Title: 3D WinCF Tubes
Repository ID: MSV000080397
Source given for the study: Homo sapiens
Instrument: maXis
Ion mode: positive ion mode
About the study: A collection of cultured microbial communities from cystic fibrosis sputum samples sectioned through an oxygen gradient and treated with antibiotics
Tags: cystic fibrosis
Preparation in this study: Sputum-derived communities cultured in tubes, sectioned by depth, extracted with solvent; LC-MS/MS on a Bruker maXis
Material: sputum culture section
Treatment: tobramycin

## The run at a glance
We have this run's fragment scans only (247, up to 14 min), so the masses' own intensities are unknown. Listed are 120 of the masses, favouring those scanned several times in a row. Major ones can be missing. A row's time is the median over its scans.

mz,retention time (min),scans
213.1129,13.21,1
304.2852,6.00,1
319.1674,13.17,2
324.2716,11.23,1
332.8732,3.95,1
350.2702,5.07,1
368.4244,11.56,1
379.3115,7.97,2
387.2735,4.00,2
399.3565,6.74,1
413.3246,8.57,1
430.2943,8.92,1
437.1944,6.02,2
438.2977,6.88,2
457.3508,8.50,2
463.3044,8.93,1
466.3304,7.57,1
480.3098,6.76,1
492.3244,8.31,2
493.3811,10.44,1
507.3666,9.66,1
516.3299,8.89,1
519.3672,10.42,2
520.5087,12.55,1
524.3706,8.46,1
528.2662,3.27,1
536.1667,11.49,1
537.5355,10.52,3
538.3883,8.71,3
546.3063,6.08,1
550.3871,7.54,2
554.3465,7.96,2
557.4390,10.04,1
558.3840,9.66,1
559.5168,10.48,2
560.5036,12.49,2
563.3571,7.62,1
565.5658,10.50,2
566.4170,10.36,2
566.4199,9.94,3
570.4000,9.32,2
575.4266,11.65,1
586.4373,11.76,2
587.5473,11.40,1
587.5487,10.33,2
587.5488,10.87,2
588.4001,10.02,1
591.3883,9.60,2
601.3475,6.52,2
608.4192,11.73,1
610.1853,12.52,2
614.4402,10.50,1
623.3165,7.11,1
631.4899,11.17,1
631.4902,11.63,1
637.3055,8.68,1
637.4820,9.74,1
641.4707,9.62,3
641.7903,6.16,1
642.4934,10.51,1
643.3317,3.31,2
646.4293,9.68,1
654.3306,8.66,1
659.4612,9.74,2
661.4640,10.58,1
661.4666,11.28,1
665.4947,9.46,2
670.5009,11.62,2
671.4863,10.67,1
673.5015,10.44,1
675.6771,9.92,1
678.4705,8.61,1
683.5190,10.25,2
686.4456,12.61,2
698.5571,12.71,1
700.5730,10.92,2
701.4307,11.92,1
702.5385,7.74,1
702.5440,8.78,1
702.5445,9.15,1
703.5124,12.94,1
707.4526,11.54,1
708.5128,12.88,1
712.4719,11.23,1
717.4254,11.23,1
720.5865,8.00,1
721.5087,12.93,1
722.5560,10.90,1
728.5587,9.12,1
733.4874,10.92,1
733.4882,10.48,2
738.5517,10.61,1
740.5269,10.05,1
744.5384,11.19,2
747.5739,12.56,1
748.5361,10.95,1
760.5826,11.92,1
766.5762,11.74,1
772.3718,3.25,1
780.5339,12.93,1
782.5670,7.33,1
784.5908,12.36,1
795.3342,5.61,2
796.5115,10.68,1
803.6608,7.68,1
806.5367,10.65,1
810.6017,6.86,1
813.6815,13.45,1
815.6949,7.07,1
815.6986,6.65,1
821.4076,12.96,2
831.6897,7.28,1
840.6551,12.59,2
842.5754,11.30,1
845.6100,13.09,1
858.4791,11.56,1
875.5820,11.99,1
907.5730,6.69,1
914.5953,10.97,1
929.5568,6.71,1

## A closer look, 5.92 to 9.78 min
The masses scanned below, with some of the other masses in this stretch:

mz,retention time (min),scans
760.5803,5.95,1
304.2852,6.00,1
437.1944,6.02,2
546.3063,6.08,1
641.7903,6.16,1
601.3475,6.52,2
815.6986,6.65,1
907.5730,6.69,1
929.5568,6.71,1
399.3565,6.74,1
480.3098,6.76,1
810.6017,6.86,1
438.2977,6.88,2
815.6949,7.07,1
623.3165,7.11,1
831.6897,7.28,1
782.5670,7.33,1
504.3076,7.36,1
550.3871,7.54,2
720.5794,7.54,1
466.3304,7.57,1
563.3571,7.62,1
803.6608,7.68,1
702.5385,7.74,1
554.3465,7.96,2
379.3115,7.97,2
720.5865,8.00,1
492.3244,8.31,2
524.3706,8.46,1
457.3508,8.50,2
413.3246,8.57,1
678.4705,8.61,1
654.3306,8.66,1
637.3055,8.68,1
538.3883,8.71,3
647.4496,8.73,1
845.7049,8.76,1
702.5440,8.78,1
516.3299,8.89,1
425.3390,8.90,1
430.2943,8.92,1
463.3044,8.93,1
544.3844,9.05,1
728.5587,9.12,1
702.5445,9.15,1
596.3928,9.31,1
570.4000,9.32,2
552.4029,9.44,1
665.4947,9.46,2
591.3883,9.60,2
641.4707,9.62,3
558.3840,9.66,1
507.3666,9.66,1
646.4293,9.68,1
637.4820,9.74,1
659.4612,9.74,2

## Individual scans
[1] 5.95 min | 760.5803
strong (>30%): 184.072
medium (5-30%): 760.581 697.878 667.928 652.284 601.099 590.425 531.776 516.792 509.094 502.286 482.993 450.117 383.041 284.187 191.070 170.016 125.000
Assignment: PC 34:1, C42H82NO8P, [M+H]+; phosphatidylcholine by its class-specific fragments.
Peak formulas, by exact mass: 760.581: C42H83NO8P+ precursor; 284.187: C15H26NO4+; 191.070: C11H11O3+; 125.000: C2H6O4P+

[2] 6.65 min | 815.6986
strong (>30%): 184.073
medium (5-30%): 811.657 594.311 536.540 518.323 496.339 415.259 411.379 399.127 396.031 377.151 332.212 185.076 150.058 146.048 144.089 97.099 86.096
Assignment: Fragments are those of a sphingomyelin. Mass fits SM 42:1;O2, C47H95N2O6P, as [M+H]+. Only the total of carbons and double bonds is known.
Peak formulas, by exact mass: 536.540: C35H70NO2+; 411.379: C26H51O3+; 86.096: C5H12N+

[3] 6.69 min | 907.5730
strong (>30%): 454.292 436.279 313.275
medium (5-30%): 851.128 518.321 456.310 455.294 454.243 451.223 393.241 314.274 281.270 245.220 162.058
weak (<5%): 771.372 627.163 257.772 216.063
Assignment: Composition C42H89N2O14P2+; not identified further. Estimated probability 1.00. Class: Glycerophospholipids.
Peak formulas, by exact mass: 436.279: C21H43NO6P+; 245.220: C13H29N2O2+; 216.063: C5H15NO6P+

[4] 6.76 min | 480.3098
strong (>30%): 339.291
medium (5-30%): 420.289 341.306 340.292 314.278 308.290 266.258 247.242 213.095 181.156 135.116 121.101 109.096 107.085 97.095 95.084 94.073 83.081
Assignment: Fragments are those of a lysophosphatidylethanolamine. Mass fits LPE 18:1, C23H46NO7P, as [M+H]+.
Peak formulas, by exact mass: 420.289: C21H43NO5P+; 341.306: C21H41O3+; 339.291: C21H39O3+; 247.242: C18H31+; 135.116: C10H15+; 121.101: C9H13+; 107.085: C8H11+

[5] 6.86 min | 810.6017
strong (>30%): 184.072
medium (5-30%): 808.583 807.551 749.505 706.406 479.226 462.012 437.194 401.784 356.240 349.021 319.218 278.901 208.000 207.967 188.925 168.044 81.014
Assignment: [M+H]+ of PC 38:4, C46H84NO8P (rule-based lipid annotation).
Peak formulas, by exact mass: 356.240: C19H34NO5+; 208.000: C5H7NO6P+; 168.044: C11H6NO+

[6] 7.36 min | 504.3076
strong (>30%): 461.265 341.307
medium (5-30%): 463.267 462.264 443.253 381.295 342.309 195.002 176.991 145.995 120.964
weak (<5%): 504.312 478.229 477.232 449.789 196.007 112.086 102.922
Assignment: [M+Na]+ of C23H48NO7P. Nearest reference: LPE 18:0; the fit is partial. Class: lysophosphatidylethanolamine.
Peak formulas, by exact mass: 461.265: C21H43NaO7P+; 443.253: C21H41NaO6P+; 381.295: C21H42NaO4+; 341.307: C21H41O3+; 195.002: C3H9NaO6P+; 176.991: C3H7NaO5P+

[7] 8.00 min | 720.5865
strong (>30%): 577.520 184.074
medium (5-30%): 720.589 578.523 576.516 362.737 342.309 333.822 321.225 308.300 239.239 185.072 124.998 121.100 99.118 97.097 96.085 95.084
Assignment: ether phosphatidylcholine; PC O-32:0; C40H82NO7P; [M+H]+. Only the total of carbons and double bonds is known.
Peak formulas, by exact mass: 720.589: C40H83NO7P+ precursor; 577.520: C37H69O4+; 121.100: C9H13+; 99.118: C7H15+; 95.084: C7H11+

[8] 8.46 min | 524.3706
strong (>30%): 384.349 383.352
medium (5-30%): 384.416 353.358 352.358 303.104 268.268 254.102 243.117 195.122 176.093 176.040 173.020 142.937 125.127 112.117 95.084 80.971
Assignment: [M+H]+ of LPE 21:0, C26H54NO7P (rule-based lipid annotation).
Peak formulas, by exact mass: 384.416: C25H54NO+; 384.349: C23H46NO3+; 383.352: C24H47O3+; 352.358: C23H46NO+; 176.093: C7H14NO4+; 173.020: C3H10O6P+; 95.084: C7H11+

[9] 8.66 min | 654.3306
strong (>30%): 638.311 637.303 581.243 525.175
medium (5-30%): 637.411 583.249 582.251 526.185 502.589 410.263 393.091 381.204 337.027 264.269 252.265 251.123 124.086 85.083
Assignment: Ion formula probably C33H54NO8P2+. This spectrum alone may not be enough to confirm it. Estimated probability 0.68.
Peak formulas, by exact mass: 637.303: C33H51O8P2+; 581.243: C29H43O8P2+; 525.175: C25H35O8P2+; 264.269: C18H34N+

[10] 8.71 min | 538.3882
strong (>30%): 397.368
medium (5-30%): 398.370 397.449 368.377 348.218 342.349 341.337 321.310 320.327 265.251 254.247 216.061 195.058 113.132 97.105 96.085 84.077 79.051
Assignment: Level 3: LPE 22:0 | C27H56NO7P | [M+H]+.
Peak formulas, by exact mass: 397.368: C25H49O3+; 341.337: C22H45O2+; 265.251: C18H33O+; 254.247: C16H32NO+; 216.061: C5H15NO6P+; 113.132: C8H17+

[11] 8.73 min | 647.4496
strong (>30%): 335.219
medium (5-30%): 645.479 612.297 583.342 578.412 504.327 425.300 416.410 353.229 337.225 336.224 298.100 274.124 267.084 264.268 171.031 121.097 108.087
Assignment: Ion formula probably C36H64NaO8+. This scan alone may not settle the call. Estimated probability 0.78.
Peak formulas, by exact mass: 425.300: C26H42NaO3+

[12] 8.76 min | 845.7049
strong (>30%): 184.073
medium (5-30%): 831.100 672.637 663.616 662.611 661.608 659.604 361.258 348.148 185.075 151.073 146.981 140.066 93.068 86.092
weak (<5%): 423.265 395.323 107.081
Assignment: Tentatively the lipid PC O-40:2 (C48H94NO7P, [M+NH4]+). Estimated probability 0.56.
Peak formulas, by exact mass: 672.637: C41H87NO3P+; 395.323: C23H43N2O3+; 107.081: C3H11N2O2+

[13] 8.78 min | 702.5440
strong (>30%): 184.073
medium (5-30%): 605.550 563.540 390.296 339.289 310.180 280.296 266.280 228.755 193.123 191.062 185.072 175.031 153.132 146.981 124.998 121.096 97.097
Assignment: Ion formula probably C39H77NO7P+. Estimated probability 0.75. Class: Glycerophospholipids.
Peak formulas, by exact mass: 605.550: C39H73O4+; 563.540: C37H71O3+; 339.289: C21H39O3+; 310.180: C20H24NO2+; 280.296: C19H38N+; 193.123: C12H17O2+

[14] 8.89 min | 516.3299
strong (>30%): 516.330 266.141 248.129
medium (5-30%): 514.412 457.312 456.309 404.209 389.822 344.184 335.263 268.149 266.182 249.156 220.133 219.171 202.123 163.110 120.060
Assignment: C28H47NNaO6+; most likely C28H47NO6 as [M+Na]+. No structure assigned. This scan alone may not settle the call. Estimated probability 0.85.
Peak formulas, by exact mass: 516.330: C28H47NNaO6+ precursor; 344.184: C18H27NNaO4+; 248.129: C14H18NO3+; 220.133: C13H18NO2+; 219.171: C13H24NaO+; 202.123: C13H16NO+

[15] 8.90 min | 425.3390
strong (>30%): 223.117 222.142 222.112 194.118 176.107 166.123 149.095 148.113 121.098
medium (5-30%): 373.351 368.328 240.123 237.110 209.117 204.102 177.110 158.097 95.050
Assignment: Ion formula probably C29H45O2+. This spectrum alone may not be enough to confirm it. Much of the strong signal is not assigned to this ion.

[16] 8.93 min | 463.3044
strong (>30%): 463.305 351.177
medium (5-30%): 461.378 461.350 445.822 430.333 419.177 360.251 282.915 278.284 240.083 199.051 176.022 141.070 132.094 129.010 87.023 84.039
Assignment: Ion formula probably C26H40N4NaO2+. Another ion of the same compound would help confirm this.

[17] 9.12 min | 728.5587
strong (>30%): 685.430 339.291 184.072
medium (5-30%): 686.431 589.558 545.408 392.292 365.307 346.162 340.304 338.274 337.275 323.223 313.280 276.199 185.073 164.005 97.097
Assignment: Ion formula probably C41H79NO7P+. Estimated probability 0.75. Class: Glycerophospholipids.
Peak formulas, by exact mass: 589.558: C39H73O3+

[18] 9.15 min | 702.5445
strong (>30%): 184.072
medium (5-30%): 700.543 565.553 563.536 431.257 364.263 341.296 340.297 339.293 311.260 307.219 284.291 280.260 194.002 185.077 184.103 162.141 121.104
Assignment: Ion formula probably C39H77NO7P+. Estimated probability 0.58. Class: Glycerophospholipids.
Peak formulas, by exact mass: 565.553: C37H73O3+; 563.536: C37H71O3+; 431.257: C22H40O6P+; 340.297: C24H38N+; 284.291: C18H38NO+; 280.260: C18H34NO+

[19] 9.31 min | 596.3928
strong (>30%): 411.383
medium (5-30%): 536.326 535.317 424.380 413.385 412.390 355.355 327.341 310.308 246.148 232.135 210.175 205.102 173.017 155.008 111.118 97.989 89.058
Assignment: Ion formula probably C29H59NO9P+. Estimated probability 0.59. Class: Glycerophospholipids.
Peak formulas, by exact mass: 424.380: C26H50NO3+; 411.383: C26H51O3+; 355.355: C23H47O2+; 310.308: C20H40NO+; 246.148: C15H20NO2+; 205.102: C16H13+; 111.118: C8H15+

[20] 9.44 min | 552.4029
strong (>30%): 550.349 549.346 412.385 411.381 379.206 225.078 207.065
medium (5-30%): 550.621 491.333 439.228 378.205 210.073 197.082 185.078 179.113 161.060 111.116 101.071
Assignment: Fragments are those of a lysophosphatidylethanolamine. Mass fits LPE 23:0, C28H58NO7P, as [M+H]+.
Peak formulas, by exact mass: 411.381: C26H51O3+; 207.065: C11H11O4+; 161.060: C10H9O2+; 111.116: C8H15+

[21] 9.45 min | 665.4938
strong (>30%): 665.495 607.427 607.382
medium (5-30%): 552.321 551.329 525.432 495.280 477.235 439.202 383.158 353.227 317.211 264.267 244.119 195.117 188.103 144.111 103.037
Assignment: Ion formula probably C35H71NO8P+. The selected precursor is its M+1 isotope peak.

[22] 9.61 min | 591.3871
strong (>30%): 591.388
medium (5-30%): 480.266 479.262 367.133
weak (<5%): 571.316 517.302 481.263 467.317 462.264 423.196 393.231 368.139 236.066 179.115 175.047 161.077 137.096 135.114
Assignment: Ion formula probably C34H55O8+. This scan alone may not settle the call. Estimated probability 0.83.
Peak formulas, by exact mass: 591.388: C34H55O8+ precursor; 479.262: C26H39O8+; 137.096: C9H13O+

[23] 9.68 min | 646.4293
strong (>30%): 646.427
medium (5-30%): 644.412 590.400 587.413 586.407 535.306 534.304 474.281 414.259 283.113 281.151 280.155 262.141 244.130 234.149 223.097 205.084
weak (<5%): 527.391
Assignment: Precursor loses C2H4O2 to 586.407. Ranked ion formulas (unconfirmed): C37H60NO8+, score 0.23; C35H61NNaO8+, score 0.12.

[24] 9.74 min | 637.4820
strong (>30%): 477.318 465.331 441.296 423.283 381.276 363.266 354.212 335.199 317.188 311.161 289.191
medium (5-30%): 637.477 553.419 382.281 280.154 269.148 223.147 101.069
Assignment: Ion formula probably C36H65N2O7+. Another ion of the same compound would help confirm this. Estimated probability 0.56.
Peak formulas, by exact mass: 637.477: C36H65N2O7+ precursor; 477.318: C28H45O6+; 465.331: C26H45N2O5+; 441.296: C23H41N2O6+; 423.283: C23H39N2O5+; 381.276: C21H37N2O4+; 363.266: C21H35N2O3+; 335.199: C23H27O2+; 317.188: C23H25O+; 289.191: C17H25N2O2+; 280.154: C15H22NO4+; 269.148: C13H21N2O4+; 223.147: C17H19+; 101.069: C4H9N2O+

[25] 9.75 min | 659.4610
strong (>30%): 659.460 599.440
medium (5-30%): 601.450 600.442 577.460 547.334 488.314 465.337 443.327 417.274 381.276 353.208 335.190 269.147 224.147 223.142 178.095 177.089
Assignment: C36H64N2NaO7+; most likely C36H64N2O7 as [M+Na]+. No structure assigned. This scan alone may not settle the call. Estimated probability 0.81.
Peak formulas, by exact mass: 659.460: C36H64N2NaO7+ precursor; 601.450: C34H62N2NaO5+; 577.460: C34H61N2O5+; 547.334: C28H48N2NaO7+; 224.147: C9H22NO5+

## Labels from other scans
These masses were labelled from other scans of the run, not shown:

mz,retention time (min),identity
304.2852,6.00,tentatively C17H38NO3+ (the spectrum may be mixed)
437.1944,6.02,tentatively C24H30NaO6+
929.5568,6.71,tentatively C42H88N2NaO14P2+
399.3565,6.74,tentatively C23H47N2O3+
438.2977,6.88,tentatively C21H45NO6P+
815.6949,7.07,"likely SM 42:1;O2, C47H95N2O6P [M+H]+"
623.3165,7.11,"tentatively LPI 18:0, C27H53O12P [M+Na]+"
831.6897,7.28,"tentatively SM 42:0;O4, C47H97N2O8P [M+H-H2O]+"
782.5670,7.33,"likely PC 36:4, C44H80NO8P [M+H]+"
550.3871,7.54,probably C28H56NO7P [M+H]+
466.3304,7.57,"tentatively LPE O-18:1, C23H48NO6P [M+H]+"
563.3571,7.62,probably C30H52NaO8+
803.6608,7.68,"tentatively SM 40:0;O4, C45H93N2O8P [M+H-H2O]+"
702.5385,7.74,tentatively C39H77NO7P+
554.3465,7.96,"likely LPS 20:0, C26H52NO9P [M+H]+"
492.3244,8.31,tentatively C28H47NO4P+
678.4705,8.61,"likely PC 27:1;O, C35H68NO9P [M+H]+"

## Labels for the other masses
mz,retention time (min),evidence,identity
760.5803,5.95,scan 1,"PC 34:1, C42H82NO8P [M+H]+"
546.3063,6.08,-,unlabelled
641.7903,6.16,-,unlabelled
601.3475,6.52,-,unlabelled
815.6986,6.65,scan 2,"SM 42:1;O2, C47H95N2O6P [M+H]+"
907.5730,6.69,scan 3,C42H89N2O14P2+
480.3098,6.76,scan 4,"LPE 18:1, C23H46NO7P [M+H]+"
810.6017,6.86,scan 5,"PC 38:4, C46H84NO8P [M+H]+"
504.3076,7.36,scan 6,"tentatively LPE 18:0 or an isomer, C23H48NO7P [M+Na]+"
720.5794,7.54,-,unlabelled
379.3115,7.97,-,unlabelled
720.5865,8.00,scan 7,"PC O-32:0, C40H82NO7P [M+H]+"
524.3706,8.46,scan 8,"LPE 21:0, C26H54NO7P [M+H]+"
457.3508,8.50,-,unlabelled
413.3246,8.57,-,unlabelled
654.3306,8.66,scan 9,tentatively C33H54NO8P2+
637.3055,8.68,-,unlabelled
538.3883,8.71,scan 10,"LPE 22:0, C27H56NO7P [M+H]+"
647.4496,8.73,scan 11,tentatively C36H64NaO8+
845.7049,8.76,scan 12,"tentatively PC O-40:2, C48H94NO7P [M+NH4]+"
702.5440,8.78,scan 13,tentatively C39H77NO7P+
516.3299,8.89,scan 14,probably C28H47NO6 [M+Na]+
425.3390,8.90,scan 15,tentatively C29H45O2+ (the spectrum may be mixed)
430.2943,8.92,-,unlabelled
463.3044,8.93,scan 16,tentatively C26H40N4NaO2+
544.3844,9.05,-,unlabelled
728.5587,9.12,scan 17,tentatively C41H79NO7P+
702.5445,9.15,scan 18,tentatively C39H77NO7P+
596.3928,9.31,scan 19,tentatively C29H59NO9P+
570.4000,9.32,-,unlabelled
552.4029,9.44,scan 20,"LPE 23:0, C28H58NO7P [M+H]+"
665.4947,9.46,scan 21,perhaps an isotope peak of C35H71NO8P+
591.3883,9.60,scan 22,tentatively C34H55O8+
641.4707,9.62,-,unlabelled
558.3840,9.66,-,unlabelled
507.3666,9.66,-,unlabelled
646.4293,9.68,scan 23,unlabelled
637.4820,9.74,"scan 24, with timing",probably [M+H]+ of the molecule that gives 659.4612 (C36H64N2O7)
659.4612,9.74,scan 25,probably C36H64N2O7 [M+Na]+

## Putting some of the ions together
- At 9.74 min, 2 masses probably come from one molecule, C36H64N2O7: 659.4612 [M+Na]+ and 637.4820 [M+H]+.